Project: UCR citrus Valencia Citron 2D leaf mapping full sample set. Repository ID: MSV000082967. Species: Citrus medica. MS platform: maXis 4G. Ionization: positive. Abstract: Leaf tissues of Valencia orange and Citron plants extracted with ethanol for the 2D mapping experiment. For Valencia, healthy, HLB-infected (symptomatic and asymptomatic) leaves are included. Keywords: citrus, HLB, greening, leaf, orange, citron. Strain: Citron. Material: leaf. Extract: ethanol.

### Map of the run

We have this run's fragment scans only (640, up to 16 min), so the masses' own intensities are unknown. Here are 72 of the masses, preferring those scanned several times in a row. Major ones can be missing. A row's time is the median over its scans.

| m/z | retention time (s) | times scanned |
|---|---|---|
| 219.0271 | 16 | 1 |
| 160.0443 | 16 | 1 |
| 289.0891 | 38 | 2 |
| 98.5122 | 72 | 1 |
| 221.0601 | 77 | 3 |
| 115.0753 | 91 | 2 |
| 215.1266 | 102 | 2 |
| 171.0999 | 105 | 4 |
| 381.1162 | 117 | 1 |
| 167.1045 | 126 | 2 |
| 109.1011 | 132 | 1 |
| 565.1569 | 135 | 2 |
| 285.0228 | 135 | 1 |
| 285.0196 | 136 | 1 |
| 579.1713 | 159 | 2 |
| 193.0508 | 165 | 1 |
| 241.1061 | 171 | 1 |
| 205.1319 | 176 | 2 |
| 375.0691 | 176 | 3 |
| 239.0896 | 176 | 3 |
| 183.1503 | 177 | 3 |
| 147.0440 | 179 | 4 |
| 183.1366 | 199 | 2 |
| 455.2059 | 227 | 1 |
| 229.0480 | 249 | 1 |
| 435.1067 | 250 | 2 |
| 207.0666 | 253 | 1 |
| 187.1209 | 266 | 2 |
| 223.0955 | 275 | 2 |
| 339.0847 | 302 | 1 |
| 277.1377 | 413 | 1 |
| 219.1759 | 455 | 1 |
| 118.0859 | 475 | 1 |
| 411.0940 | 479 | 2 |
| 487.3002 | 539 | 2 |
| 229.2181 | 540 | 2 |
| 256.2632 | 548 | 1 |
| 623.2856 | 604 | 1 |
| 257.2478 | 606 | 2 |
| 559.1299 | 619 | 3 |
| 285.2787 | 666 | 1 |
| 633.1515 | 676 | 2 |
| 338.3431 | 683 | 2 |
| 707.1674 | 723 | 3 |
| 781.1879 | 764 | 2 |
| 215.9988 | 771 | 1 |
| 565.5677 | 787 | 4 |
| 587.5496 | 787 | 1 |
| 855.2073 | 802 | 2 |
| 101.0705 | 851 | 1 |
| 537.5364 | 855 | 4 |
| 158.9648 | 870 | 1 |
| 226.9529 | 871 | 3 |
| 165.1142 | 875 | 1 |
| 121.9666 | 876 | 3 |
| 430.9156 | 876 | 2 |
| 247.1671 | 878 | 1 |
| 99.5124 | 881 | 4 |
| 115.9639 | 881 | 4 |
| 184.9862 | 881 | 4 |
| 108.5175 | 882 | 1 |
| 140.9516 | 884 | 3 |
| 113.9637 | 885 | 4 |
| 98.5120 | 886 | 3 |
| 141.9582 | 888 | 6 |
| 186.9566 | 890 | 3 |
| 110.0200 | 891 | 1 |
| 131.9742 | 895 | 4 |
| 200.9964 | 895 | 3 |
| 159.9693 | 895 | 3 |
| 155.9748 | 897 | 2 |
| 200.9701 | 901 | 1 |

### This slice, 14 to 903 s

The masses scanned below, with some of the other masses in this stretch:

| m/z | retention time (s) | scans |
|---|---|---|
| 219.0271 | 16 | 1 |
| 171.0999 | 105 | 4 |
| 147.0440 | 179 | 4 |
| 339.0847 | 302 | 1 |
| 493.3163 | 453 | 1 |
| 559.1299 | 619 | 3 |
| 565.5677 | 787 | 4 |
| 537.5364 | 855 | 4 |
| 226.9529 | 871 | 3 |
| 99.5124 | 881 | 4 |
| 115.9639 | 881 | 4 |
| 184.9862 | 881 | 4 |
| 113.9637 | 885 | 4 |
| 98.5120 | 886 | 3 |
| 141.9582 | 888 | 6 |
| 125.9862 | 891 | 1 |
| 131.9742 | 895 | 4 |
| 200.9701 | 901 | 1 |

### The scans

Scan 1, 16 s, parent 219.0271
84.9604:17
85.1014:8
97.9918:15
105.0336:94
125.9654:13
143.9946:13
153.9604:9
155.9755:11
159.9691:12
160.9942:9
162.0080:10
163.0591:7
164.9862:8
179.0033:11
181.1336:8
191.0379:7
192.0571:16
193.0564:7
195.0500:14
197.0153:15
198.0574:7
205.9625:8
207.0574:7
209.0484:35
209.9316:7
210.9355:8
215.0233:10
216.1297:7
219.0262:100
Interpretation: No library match. Formula: undetermined. Losses from the precursor: C2H5NO2 to 143.9946.

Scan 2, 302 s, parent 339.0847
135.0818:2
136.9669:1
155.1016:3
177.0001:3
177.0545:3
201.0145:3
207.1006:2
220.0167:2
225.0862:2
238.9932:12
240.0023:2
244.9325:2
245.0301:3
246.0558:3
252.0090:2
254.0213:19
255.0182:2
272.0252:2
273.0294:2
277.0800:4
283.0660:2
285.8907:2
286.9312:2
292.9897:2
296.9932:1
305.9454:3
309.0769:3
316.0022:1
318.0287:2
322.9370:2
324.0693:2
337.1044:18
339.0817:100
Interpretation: Likely formula C17H16O6 ([M+Na]+, ion C17H16NaO6+).

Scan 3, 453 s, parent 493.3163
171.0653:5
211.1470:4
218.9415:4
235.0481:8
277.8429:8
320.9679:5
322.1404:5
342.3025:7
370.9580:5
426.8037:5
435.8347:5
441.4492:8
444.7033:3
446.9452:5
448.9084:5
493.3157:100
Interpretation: Tentative composition C26H46NaO7+. Another ion of the same compound would help confirm this.

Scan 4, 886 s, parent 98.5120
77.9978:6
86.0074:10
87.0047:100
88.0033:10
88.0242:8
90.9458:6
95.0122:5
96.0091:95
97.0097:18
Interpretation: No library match. Formula: undetermined.

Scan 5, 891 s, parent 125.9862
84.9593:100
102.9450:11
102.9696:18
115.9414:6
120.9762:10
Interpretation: Probably not a sample metabolite as such: calcium adduct ion, CaC3H4NO2+.

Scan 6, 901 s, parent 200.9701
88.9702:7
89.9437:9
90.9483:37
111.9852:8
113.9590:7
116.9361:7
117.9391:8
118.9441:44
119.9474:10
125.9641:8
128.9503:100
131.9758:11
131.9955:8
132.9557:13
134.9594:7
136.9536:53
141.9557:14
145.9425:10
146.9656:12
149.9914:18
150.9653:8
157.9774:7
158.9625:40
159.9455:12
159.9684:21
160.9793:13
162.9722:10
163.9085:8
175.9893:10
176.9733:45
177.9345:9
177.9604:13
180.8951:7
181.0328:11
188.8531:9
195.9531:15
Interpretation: Tentative composition C9H3ClNaO2+. This scan alone may not settle the call. Some main peaks are unassigned, so the spectrum may be mixed.

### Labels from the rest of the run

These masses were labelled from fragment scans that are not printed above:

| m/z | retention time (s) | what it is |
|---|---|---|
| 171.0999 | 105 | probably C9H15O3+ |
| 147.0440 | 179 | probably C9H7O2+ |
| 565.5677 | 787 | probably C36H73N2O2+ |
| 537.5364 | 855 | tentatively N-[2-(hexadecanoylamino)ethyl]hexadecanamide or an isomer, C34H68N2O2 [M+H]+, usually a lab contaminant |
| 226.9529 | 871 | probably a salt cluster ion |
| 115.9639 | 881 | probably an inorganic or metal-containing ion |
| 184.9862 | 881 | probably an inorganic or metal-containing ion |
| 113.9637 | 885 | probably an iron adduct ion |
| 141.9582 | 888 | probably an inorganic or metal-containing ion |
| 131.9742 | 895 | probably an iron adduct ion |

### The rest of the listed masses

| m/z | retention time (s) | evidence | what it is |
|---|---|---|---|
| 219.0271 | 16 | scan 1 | unknown |
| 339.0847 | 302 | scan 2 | probably C17H16O6 [M+Na]+ |
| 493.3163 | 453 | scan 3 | tentatively C26H46NaO7+ |
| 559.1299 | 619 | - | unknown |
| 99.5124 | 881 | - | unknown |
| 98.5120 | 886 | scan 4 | unknown |
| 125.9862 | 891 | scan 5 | probably a calcium adduct ion |
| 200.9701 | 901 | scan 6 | tentatively C9H3ClNaO2+ (the spectrum may be mixed) |